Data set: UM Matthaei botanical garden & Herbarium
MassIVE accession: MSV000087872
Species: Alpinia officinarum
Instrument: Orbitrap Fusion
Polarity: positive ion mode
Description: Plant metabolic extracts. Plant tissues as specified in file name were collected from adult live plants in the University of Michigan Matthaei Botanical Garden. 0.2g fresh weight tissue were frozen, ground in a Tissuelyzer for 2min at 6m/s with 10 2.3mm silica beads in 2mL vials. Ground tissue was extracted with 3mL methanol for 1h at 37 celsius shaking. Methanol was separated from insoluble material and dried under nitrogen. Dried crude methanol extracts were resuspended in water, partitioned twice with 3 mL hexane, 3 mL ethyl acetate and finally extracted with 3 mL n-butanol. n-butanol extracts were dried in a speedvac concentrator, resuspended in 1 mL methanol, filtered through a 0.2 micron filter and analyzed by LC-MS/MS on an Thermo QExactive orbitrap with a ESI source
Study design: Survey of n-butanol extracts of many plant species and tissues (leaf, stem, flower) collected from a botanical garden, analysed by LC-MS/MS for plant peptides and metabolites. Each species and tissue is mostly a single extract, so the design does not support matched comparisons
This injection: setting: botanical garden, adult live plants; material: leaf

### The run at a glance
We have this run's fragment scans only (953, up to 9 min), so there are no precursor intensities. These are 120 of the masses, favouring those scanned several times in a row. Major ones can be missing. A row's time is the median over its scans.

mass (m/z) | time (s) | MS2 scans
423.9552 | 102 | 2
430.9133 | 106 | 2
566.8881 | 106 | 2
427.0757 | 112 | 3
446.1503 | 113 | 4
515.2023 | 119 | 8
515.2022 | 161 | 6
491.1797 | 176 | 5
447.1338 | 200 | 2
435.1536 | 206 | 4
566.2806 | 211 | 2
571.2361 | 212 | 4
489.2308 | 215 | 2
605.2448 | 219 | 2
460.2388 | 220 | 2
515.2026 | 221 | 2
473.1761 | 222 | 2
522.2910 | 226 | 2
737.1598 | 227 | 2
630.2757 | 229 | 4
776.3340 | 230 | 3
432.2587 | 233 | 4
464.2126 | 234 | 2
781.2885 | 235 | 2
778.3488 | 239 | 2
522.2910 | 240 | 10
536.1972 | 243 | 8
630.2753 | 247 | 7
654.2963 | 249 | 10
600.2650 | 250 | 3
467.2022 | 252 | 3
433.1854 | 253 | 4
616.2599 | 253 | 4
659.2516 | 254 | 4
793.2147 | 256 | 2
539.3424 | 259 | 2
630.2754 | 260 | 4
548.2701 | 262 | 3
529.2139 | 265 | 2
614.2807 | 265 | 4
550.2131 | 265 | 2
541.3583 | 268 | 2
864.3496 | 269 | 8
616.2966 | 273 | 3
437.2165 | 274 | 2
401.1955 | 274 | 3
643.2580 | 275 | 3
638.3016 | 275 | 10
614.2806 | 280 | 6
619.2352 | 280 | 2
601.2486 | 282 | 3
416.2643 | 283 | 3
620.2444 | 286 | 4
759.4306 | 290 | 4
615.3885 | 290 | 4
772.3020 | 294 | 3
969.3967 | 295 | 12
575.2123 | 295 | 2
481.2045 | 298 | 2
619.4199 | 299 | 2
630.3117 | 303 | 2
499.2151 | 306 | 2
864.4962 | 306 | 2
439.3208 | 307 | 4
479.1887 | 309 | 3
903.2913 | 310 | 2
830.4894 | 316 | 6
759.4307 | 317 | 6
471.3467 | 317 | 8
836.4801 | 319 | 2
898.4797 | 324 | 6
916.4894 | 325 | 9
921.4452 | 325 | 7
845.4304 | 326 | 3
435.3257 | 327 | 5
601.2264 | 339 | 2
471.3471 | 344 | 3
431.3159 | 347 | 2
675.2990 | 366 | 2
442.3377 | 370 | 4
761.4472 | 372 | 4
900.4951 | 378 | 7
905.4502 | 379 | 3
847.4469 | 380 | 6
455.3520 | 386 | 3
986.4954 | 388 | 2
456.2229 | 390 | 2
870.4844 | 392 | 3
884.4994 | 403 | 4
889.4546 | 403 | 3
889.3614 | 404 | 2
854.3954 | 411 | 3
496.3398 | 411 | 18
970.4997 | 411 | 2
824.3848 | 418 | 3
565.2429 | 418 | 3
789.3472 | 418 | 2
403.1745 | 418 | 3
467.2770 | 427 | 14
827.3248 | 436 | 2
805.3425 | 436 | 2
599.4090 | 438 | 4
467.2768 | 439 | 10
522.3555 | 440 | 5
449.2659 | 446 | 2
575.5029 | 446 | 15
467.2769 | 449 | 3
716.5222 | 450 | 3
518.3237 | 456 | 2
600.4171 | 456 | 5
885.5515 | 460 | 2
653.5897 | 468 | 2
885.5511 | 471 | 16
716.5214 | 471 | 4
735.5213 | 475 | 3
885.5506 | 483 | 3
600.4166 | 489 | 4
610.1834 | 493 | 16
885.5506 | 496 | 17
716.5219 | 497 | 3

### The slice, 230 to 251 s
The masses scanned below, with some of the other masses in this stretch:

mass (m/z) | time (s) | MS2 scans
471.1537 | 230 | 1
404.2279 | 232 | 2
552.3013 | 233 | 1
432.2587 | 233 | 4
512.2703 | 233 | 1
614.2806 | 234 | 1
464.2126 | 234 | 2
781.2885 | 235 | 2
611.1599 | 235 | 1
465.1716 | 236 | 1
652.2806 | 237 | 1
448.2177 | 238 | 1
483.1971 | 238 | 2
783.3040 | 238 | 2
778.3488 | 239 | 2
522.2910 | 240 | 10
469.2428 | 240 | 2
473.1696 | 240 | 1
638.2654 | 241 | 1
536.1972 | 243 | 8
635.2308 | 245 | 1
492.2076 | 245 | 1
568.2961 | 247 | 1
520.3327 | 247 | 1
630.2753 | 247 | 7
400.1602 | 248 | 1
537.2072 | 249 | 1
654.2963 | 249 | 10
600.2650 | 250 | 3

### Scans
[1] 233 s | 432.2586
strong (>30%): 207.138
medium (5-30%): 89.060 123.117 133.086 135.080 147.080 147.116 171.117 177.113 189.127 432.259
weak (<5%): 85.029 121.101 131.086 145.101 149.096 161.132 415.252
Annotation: Ion C21H38NO8+, likely [M+NH4]+ of C21H34O8; structure open. This scan alone may not settle the call. (p = 0.74).
Annotated peaks: 432.259: precursor; 207.138: C13H19O2+; 189.127: C13H17O+; 177.113: C8H17O4+; 171.117: C13H15+; 149.096: C10H13O+; 147.116: C11H15+; 147.080: C10H11O+; 135.080: C9H11O+; 133.086: C6H13O3+; 123.117: C9H15+; 89.060: C4H9O2+

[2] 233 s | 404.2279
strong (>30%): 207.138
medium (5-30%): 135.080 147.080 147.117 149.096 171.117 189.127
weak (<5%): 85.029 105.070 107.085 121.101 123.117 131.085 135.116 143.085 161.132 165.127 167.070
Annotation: Ion C19H34NO8+, likely [M+NH4]+ of C19H30O8; structure open. (p = 0.99). Likely class: Prenol lipids.
Annotated peaks: 207.138: C13H19O2+; 189.127: C13H17O+; 171.117: C13H15+; 149.096: C10H13O+; 147.117: C11H15+; 147.080: C10H11O+; 135.080: C9H11O+; 123.117: C9H15+

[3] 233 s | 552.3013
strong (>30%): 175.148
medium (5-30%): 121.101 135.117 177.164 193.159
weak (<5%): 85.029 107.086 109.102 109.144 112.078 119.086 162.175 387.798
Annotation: Ion C25H46NO12+, likely [M+NH4]+ of C25H42O12; structure open. (p = 0.94). Likely class: Prenol lipids.
Ranked candidates for C25H42O12 [M+NH4]+: CC1=C(C=CC(C)OC2OC(CO)C(O)C(O)C2O)C(C)(C)CC(OC2OC(CO)C(O)C(O)C2O)C1 (23%); 3-hydroxy-beta-ionol 3-[glucosyl-(1->6)-glucoside], CC1=C(C=CC(C)O)C(C)(C)CC(OC2OC(COC3OC(CO)C(O)C(O)C3O)C(O)C(O)C2O)C1 (6%); something else (71%)
Annotated peaks: 193.159: C13H21O+; 177.164: C13H21+; 175.148: C13H19+; 135.117: C10H15+; 121.101: C9H13+; 119.086: C9H11+; 107.086: C8H11+

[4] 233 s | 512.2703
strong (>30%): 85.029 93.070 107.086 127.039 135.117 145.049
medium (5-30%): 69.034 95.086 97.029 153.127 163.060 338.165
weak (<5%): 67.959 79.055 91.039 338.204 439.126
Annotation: Ion C22H42NO12+, likely [M+NH4]+ of C22H38O12; structure open. (p = 0.99). Likely class: Prenol lipids.
Annotated peaks: 163.060: C6H11O5+; 153.127: C10H17O+; 145.049: C6H9O4+; 135.117: C10H15+; 127.039: C6H7O3+; 107.086: C8H11+; 97.029: C5H5O2+; 95.086: C7H11+; 93.070: C7H9+; 91.039: C3H7O3+; 85.029: C4H5O2+; 79.055: C6H7+; 69.034: C4H5O+

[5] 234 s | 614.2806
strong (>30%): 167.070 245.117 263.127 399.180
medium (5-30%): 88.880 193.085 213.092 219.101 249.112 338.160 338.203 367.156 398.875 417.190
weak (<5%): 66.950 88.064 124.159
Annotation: Ion C29H44NO13+, likely [M+NH4]+ of C29H40O13; structure open. (p = 0.89).
Annotated peaks: 417.190: C23H29O7+; 338.160: C17H24NO6+; 263.127: C15H19O4+; 249.112: C14H17O4+; 245.117: C15H17O3+; 219.101: C13H15O3+; 213.092: C14H13O2+; 193.085: C11H13O3+; 167.070: C9H11O3+

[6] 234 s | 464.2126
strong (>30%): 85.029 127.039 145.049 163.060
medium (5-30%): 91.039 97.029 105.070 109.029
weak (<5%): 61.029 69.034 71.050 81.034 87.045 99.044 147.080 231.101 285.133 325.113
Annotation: Ion C20H34NO11+, likely [M+NH4]+ of C20H30O11; structure open. (p = 1.00). Likely class: Organooxygen compounds.
Ranked candidates for C20H30O11 [M+NH4]+: OCC1OC(OCC2OC(OCCc3ccccc3)C(O)C(O)C2O)C(O)C(O)C1O (13%); Phenethyl sophoroside, OCC1OC(OC2C(OCCc3ccccc3)OC(CO)C(O)C2O)C(O)C(O)C1O (7%); something else (80%)
Annotated peaks: 163.060: C6H11O5+; 145.049: C6H9O4+; 127.039: C6H7O3+; 109.029: C6H5O2+; 105.070: C8H9+; 97.029: C5H5O2+; 91.039: C3H7O3+; 85.029: C4H5O2+

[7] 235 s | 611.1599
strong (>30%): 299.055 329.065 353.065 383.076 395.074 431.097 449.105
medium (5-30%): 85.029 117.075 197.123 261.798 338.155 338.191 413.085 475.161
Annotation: Ion formula C27H31O16+; adduct and structure open. (p = 1.00).
Annotated peaks: 475.161: C24H27O10+; 431.097: C21H19O10+; 383.076: C20H15O8+; 353.065: C19H13O7+; 329.065: C17H13O7+; 299.055: C16H11O6+; 85.029: C4H5O2+

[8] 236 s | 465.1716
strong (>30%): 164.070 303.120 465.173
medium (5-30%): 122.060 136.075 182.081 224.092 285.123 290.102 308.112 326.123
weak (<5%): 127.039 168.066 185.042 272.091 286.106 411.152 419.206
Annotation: Ion formula C21H30NaO10+; adduct and structure open. This scan alone may not settle the call.

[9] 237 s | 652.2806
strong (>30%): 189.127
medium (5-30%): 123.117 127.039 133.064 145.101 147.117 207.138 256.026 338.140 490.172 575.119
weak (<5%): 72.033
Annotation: Best ion formula, uncertain: C28H46NO16+. (p = 0.61).
Annotated peaks: 338.140: C20H20NO4+; 207.138: C13H19O2+; 189.127: C13H17O+; 147.117: C11H15+; 145.101: C11H13+; 127.039: C6H7O3+; 123.117: C9H15+

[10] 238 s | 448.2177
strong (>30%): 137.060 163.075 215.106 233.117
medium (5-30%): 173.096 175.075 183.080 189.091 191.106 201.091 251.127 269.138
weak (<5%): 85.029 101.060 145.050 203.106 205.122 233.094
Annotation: Ion C20H34NO10+, likely [M+NH4]+ of C20H30O10; structure open. (p = 0.98).
Annotated peaks: 269.138: C14H21O5+; 251.127: C14H19O4+; 233.117: C14H17O3+; 215.106: C14H15O2+; 205.122: C13H17O2+; 201.091: C13H13O2+; 191.106: C12H15O2+; 189.091: C12H13O2+; 183.080: C13H11O+; 175.075: C11H11O2+; 173.096: C12H13O+; 163.075: C10H11O2+; 137.060: C8H9O2+

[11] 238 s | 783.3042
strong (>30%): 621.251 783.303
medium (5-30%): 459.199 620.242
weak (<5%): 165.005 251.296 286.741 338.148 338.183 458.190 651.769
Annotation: Ion C35H52NaO18+, likely [M+Na]+ of C35H52O18; structure open. Another ion of the same compound would help confirm this. (p = 0.90).
Annotated peaks: 783.303: precursor; 621.251: C29H42NaO13+; 620.242: C29H41NaO13+•; 459.199: C23H32NaO8+

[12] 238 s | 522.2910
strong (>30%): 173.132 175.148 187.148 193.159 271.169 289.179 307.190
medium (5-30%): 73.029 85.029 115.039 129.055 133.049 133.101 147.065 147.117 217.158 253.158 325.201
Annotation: Ion C24H44NO11+, likely [M+NH4]+ of C24H40O11; structure open. (p = 0.98).
Annotated peaks: 325.201: C18H29O5+; 271.169: C18H23O2+; 253.158: C18H21O+; 217.158: C15H21O+; 193.159: C13H21O+; 187.148: C14H19+; 175.148: C13H19+; 173.132: C13H17+; 147.117: C11H15+; 147.065: C6H11O4+; 133.101: C10H13+; 133.049: C5H9O4+; 129.055: C6H9O3+; 115.039: C5H7O3+; 85.029: C4H5O2+; 73.029: C3H5O2+

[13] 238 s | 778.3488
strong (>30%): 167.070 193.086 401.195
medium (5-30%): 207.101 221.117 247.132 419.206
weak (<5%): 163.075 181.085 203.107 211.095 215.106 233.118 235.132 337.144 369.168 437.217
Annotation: Comes out with scan 11, and together they fit one molecule, C35H52O18, as [M+Na]+ there and [M+NH4]+ here. So this ion is probably C35H56NO18+.
Annotated peaks: 419.206: C23H31O7+; 401.195: C23H29O6+; 247.132: C15H19O3+; 221.117: C13H17O3+; 207.101: C12H15O3+; 193.086: C11H13O3+; 167.070: C9H11O3+

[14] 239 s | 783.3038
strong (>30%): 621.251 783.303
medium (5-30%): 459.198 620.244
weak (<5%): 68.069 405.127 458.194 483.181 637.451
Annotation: Ion C35H52NaO18+, likely [M+Na]+ of C35H52O18; structure open. Another ion of the same compound would help confirm this. (p = 0.90).
Annotated peaks: 783.303: precursor; 621.251: C29H42NaO13+; 620.244: C29H41NaO13+•; 459.198: C23H32NaO8+

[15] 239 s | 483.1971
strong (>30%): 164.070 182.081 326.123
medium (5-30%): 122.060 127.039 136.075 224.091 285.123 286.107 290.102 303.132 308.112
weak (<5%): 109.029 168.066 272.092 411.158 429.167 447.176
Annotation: Ion C22H31N2O10+, likely [M+H]+ of C22H30N2O10; structure open. This scan alone may not settle the call. (p = 0.73).
Annotated peaks: 429.167: C22H25N2O7+; 326.123: C15H20NO7+; 308.112: C15H18NO6+; 290.102: C15H16NO5+; 286.107: C16H16NO4+; 285.123: C16H17N2O3+; 272.092: C15H14NO4+; 224.091: C11H14NO4+; 182.081: C9H12NO3+; 164.070: C9H10NO2+; 136.075: C8H10NO+; 127.039: C6H7O3+; 122.060: C7H8NO+; 109.029: C6H5O2+

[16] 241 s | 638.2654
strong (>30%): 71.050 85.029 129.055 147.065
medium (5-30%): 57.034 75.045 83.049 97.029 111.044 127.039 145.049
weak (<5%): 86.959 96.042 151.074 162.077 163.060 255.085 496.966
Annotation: Ion C27H44NO16+, likely [M+NH4]+ of C27H40O16; structure open. (p = 0.99).
Annotated peaks: 147.065: C6H11O4+; 145.049: C6H9O4+; 129.055: C6H9O3+; 127.039: C6H7O3+; 111.044: C6H7O2+; 97.029: C5H5O2+; 85.029: C4H5O2+; 83.049: C5H7O+; 75.045: C3H7O2+; 71.050: C4H7O+; 57.034: C3H5O+

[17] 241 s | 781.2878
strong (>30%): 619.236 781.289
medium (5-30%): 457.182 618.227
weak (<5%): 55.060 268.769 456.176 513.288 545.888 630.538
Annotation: Best ion formula, uncertain: C35H50NaO18+. (p = 0.60).
Annotated peaks: 781.289: precursor; 619.236: C29H40NaO13+; 618.227: C29H39NaO13+•; 457.182: C23H30NaO8+

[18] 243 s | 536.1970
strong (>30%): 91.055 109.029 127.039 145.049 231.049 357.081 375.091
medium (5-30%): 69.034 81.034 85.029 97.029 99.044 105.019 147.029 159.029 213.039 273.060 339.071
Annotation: Ion C22H34NO14+, likely [M+NH4]+ of C22H30O14; structure open. (p = 0.99). Likely class: Organooxygen compounds.
Ranked candidates for C22H30O14 [M+NH4]+: O=C(O)CC(=O)OCC1OC(OCC2OC(OCc3ccccc3)C(O)C(O)C2O)C(O)C(O)C1O (in silico) (18%); something else (82%)
Annotated peaks: 375.091: C15H19O11+; 357.081: C15H17O10+; 273.060: C11H13O8+; 231.049: C9H11O7+; 213.039: C9H9O6+; 159.029: C6H7O5+; 147.029: C5H7O5+; 145.049: C6H9O4+; 127.039: C6H7O3+; 109.029: C6H5O2+; 105.019: C3H5O4+; 99.044: C5H7O2+; 97.029: C5H5O2+; 91.055: C7H7+; 85.029: C4H5O2+; 81.034: C5H5O+; 69.034: C4H5O+

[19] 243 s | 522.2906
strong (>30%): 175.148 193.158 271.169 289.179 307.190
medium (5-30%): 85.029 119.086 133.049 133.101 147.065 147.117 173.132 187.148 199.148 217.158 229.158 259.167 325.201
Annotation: Ion C24H44NO11+, likely [M+NH4]+ of C24H40O11; structure open. (p = 0.98).
Annotated peaks: 325.201: C18H29O5+; 271.169: C18H23O2+; 229.158: C16H21O+; 217.158: C15H21O+; 199.148: C15H19+; 193.158: C13H21O+; 187.148: C14H19+; 175.148: C13H19+; 173.132: C13H17+; 147.117: C11H15+; 147.065: C6H11O4+; 133.101: C10H13+; 133.049: C5H9O4+; 119.086: C9H11+; 85.029: C4H5O2+

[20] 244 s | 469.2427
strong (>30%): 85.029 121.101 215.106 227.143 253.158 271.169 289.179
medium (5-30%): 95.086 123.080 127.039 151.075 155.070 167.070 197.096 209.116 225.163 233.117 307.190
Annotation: Comes out with scan 12, and the two masses fit one molecule, C24H40O11, as [M+NH4]+ there and [M+H-2H2O]+ here. That would make the ion C24H37O9+.
Annotated peaks: 307.190: C18H27O4+; 289.179: C18H25O3+; 271.169: C18H23O2+; 253.158: C18H21O+; 233.117: C14H17O3+; 227.143: C16H19O+; 215.106: C14H15O2+; 197.096: C14H13O+; 167.070: C9H11O3+; 155.070: C8H11O3+; 151.075: C9H11O2+; 127.039: C6H7O3+; 123.080: C8H11O+; 121.101: C9H13+; 95.086: C7H11+; 85.029: C4H5O2+

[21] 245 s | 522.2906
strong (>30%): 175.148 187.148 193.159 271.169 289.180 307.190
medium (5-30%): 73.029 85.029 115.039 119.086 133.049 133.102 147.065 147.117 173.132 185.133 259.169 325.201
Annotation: Ion C24H44NO11+, likely [M+NH4]+ of C24H40O11; structure open. (p = 0.98).
Annotated peaks: 325.201: C18H29O5+; 271.169: C18H23O2+; 259.169: C17H23O2+; 193.159: C13H21O+; 187.148: C14H19+; 185.133: C14H17+; 175.148: C13H19+; 173.132: C13H17+; 147.117: C11H15+; 147.065: C6H11O4+; 133.102: C10H13+; 133.049: C5H9O4+; 119.086: C9H11+; 115.039: C5H7O3+; 85.029: C4H5O2+; 73.029: C3H5O2+

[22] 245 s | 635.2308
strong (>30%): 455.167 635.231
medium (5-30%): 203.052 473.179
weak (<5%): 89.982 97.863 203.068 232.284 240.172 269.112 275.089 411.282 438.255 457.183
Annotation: Ion C29H40NaO14+, likely [M+Na]+ of C29H40O14; structure open. (p = 0.96).
Ranked candidates for C29H40O14 [M+Na]+: COc1cc(C(O)CC2COC(c3cc(OC)c(O)c(OC)c3)C2COC2OC(CO)C(O)C(O)C2O)cc(OC)c1O (9%); COc1cc(C(OC2OC(CO)C(O)C(O)C2O)C2COC(c3cc(OC)c(OC)c(OC)c3)C2CO)cc(OC)c1O (in silico) (4%); something else (87%)
Annotated peaks: 635.231: precursor; 473.179: C23H30NaO9+; 455.167: C23H28NaO8+; 275.089: C13H16NaO5+; 203.052: C6H12NaO6+

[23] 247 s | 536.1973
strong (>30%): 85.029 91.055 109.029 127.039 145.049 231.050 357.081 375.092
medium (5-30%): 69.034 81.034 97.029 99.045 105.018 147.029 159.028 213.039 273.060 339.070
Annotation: Ion C22H34NO14+, likely [M+NH4]+ of C22H30O14; structure open. (p = 0.99). Likely class: Organooxygen compounds.
Ranked candidates for C22H30O14 [M+NH4]+: O=C(O)CC(=O)OCC1OC(OCC2OC(OCc3ccccc3)C(O)C(O)C2O)C(O)C(O)C1O (in silico) (18%); something else (82%)
Annotated peaks: 375.092: C15H19O11+; 357.081: C15H17O10+; 273.060: C11H13O8+; 231.050: C9H11O7+; 213.039: C9H9O6+; 159.028: C6H7O5+; 147.029: C5H7O5+; 145.049: C6H9O4+; 127.039: C6H7O3+; 109.029: C6H5O2+; 105.018: C3H5O4+; 99.045: C5H7O2+; 97.029: C5H5O2+; 91.055: C7H7+; 85.029: C4H5O2+; 81.034: C5H5O+; 69.034: C4H5O+

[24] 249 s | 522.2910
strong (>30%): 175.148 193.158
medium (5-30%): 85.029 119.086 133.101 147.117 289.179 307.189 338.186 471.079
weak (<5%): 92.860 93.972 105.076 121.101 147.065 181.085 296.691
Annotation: Ion C24H44NO11+, likely [M+NH4]+ of C24H40O11; structure open. (p = 0.89).
Annotated peaks: 193.158: C13H21O+; 181.085: C10H13O3+; 175.148: C13H19+; 147.117: C11H15+; 147.065: C6H11O4+; 133.101: C10H13+; 121.101: C9H13+; 119.086: C9H11+; 85.029: C4H5O2+

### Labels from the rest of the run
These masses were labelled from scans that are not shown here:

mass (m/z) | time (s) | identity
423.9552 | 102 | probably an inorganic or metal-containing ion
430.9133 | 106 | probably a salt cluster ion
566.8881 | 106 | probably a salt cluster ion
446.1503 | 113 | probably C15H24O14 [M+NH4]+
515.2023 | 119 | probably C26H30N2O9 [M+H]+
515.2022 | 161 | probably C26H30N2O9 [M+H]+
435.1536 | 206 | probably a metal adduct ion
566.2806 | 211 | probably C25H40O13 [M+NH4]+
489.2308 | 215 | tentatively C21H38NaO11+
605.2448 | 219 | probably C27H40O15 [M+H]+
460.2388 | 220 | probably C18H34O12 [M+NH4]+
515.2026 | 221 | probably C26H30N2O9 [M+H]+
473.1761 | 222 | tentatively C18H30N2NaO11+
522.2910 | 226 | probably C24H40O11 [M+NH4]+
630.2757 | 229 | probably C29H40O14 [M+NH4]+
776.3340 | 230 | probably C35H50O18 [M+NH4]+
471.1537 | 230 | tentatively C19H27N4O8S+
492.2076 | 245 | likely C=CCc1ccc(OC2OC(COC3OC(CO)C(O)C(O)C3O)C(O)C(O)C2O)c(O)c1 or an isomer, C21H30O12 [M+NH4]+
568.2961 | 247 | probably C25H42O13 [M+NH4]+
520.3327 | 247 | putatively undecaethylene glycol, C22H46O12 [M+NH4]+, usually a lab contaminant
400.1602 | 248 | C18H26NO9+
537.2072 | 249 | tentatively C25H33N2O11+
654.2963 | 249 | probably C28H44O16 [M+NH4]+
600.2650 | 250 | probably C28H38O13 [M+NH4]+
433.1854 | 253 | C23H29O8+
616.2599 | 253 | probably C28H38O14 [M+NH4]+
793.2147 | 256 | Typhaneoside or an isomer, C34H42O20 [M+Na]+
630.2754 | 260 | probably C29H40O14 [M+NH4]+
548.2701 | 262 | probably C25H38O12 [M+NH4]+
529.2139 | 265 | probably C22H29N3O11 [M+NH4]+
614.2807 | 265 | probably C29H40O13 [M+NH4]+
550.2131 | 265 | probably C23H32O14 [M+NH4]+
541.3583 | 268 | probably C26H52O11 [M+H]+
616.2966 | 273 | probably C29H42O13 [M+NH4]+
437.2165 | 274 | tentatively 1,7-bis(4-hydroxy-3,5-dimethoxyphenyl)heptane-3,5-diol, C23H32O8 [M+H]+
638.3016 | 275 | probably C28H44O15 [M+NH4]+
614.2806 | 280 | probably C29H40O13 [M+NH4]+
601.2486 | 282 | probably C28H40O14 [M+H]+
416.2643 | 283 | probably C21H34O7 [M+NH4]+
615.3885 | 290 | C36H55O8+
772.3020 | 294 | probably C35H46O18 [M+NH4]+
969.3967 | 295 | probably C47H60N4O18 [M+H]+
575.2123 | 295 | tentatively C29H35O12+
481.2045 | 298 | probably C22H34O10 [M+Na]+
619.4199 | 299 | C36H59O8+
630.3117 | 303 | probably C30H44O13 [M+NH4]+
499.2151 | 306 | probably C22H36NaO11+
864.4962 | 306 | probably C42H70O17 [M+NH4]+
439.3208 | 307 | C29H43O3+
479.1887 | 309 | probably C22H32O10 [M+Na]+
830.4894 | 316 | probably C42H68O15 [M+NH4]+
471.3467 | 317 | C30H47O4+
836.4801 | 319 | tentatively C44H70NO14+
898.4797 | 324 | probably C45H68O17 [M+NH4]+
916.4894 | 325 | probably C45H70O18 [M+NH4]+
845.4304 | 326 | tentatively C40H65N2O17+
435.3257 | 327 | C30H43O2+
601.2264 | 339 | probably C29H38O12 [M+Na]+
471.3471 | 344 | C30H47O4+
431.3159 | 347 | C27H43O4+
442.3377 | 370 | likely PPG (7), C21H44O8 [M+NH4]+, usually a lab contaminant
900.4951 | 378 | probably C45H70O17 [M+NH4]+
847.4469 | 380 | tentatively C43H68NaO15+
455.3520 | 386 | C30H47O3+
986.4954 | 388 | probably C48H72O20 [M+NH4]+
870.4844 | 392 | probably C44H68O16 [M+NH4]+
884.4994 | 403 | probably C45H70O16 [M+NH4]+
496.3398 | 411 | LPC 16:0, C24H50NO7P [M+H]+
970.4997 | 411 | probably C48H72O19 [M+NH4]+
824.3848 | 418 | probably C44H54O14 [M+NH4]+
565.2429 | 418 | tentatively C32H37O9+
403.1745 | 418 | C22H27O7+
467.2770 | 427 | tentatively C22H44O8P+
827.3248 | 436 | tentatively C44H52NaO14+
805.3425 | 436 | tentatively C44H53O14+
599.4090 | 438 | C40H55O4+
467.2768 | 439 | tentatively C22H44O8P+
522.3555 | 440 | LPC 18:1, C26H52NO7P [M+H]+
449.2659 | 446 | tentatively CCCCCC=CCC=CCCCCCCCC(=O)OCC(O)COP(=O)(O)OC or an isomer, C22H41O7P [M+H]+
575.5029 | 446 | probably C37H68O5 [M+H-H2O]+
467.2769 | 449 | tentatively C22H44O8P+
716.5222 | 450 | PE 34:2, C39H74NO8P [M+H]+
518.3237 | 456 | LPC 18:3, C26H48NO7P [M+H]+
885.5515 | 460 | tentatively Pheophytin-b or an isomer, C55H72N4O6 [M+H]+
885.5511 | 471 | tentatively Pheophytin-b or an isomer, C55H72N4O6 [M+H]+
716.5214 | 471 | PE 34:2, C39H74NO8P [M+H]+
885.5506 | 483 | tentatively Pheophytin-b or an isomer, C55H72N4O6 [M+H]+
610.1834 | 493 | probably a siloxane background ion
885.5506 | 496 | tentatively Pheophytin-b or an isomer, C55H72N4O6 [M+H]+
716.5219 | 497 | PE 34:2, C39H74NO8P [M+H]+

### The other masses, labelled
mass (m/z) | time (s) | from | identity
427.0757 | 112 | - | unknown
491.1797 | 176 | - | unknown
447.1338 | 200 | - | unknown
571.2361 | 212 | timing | probably [M+Na]+ of the molecule that gives 566.2806 (C25H40O13)
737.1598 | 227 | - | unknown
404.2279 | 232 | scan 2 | probably C19H30O8 [M+NH4]+
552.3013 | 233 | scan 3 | probably C25H42O12 [M+NH4]+
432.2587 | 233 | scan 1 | probably C21H34O8 [M+NH4]+
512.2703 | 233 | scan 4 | probably C22H38O12 [M+NH4]+
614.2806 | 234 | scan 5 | probably C29H40O13 [M+NH4]+
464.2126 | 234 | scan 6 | probably C20H30O11 [M+NH4]+
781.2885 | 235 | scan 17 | tentatively C35H50NaO18+
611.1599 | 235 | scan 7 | C27H31O16+
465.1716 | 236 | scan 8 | probably C21H30NaO10+
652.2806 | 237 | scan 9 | tentatively C28H46NO16+
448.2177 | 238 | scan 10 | probably C20H30O10 [M+NH4]+
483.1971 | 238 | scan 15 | probably C22H30N2O10 [M+H]+
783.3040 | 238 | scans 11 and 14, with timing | probably [M+Na]+ of the molecule that gives 778.3488 (C35H52O18)
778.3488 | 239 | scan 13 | probably C35H52O18 [M+NH4]+
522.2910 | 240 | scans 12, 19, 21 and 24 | probably C24H40O11 [M+NH4]+
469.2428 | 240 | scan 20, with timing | probably [M+H-2H2O]+ of the molecule that gives 522.2910 (C24H40O11)
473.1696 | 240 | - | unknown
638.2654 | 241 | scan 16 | probably C27H40O16 [M+NH4]+
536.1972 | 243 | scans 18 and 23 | probably C22H30O14 [M+NH4]+
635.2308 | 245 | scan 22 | probably C29H40O14 [M+Na]+
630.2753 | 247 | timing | probably [M+NH4]+ of the molecule that gives 635.2308 (C29H40O14)
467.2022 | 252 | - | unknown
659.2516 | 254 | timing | probably [M+Na]+ of the molecule that gives 654.2963 (C28H44O16)
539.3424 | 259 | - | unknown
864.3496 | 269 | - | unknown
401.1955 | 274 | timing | probably [M+H-2H2O]+ of the molecule that gives 437.2165 (C23H32O8)
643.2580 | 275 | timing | probably [M+Na]+ of the molecule that gives 638.3016 (C28H44O15)
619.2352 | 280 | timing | probably [M+Na]+ of the molecule that gives 614.2806 (C29H40O13)
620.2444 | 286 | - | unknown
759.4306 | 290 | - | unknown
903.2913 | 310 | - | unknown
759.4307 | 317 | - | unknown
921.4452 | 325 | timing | probably [M+Na]+ of the molecule that gives 916.4894 (C45H70O18)
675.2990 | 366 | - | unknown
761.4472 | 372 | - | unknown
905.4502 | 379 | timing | probably [M+Na]+ of the molecule that gives 900.4951 (C45H70O17)
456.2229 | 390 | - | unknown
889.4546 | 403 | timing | probably [M+Na]+ of the molecule that gives 884.4994 (C45H70O16)
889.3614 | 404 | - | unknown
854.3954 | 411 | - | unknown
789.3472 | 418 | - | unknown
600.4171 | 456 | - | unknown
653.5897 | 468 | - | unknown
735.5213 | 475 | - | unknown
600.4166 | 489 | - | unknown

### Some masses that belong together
- At 211 s, 2 masses probably come from one molecule, C25H40O13: 566.2806 [M+NH4]+ and 571.2361 [M+Na]+.
- At 239 s, 2 masses probably come from one molecule, C35H52O18: 778.3488 [M+NH4]+ and 783.3040 [M+Na]+.
- At 240 s, 2 masses probably come from one molecule, C24H40O11: 522.2910 [M+NH4]+ and 469.2428 [M+H-2H2O]+.
- At 245 s, 2 masses probably come from one molecule, C29H40O14: 635.2308 [M+Na]+ and 630.2753 [M+NH4]+.
- At 249 s, 2 masses probably come from one molecule, C28H44O16: 654.2963 [M+NH4]+ and 659.2516 [M+Na]+.
- At 274 s, 2 masses probably come from one molecule, tentatively 1,7-bis(4-hydroxy-3,5-dimethoxyphenyl)heptane-3,5-diol (C23H32O8): 437.2165 [M+H]+ and 401.1955 [M+H-2H2O]+.
- At 275 s, 2 masses probably come from one molecule, C28H44O15: 638.3016 [M+NH4]+ and 643.2580 [M+Na]+.
- At 280 s, 2 masses probably come from one molecule, C29H40O13: 614.2806 [M+NH4]+ and 619.2352 [M+Na]+.
- At 325 s, 2 masses probably come from one molecule, C45H70O18: 916.4894 [M+NH4]+ and 921.4452 [M+Na]+.
- At 378 s, 2 masses probably come from one molecule, C45H70O17: 900.4951 [M+NH4]+ and 905.4502 [M+Na]+.
- At 403 s, 2 masses probably come from one molecule, C45H70O16: 884.4994 [M+NH4]+ and 889.4546 [M+Na]+.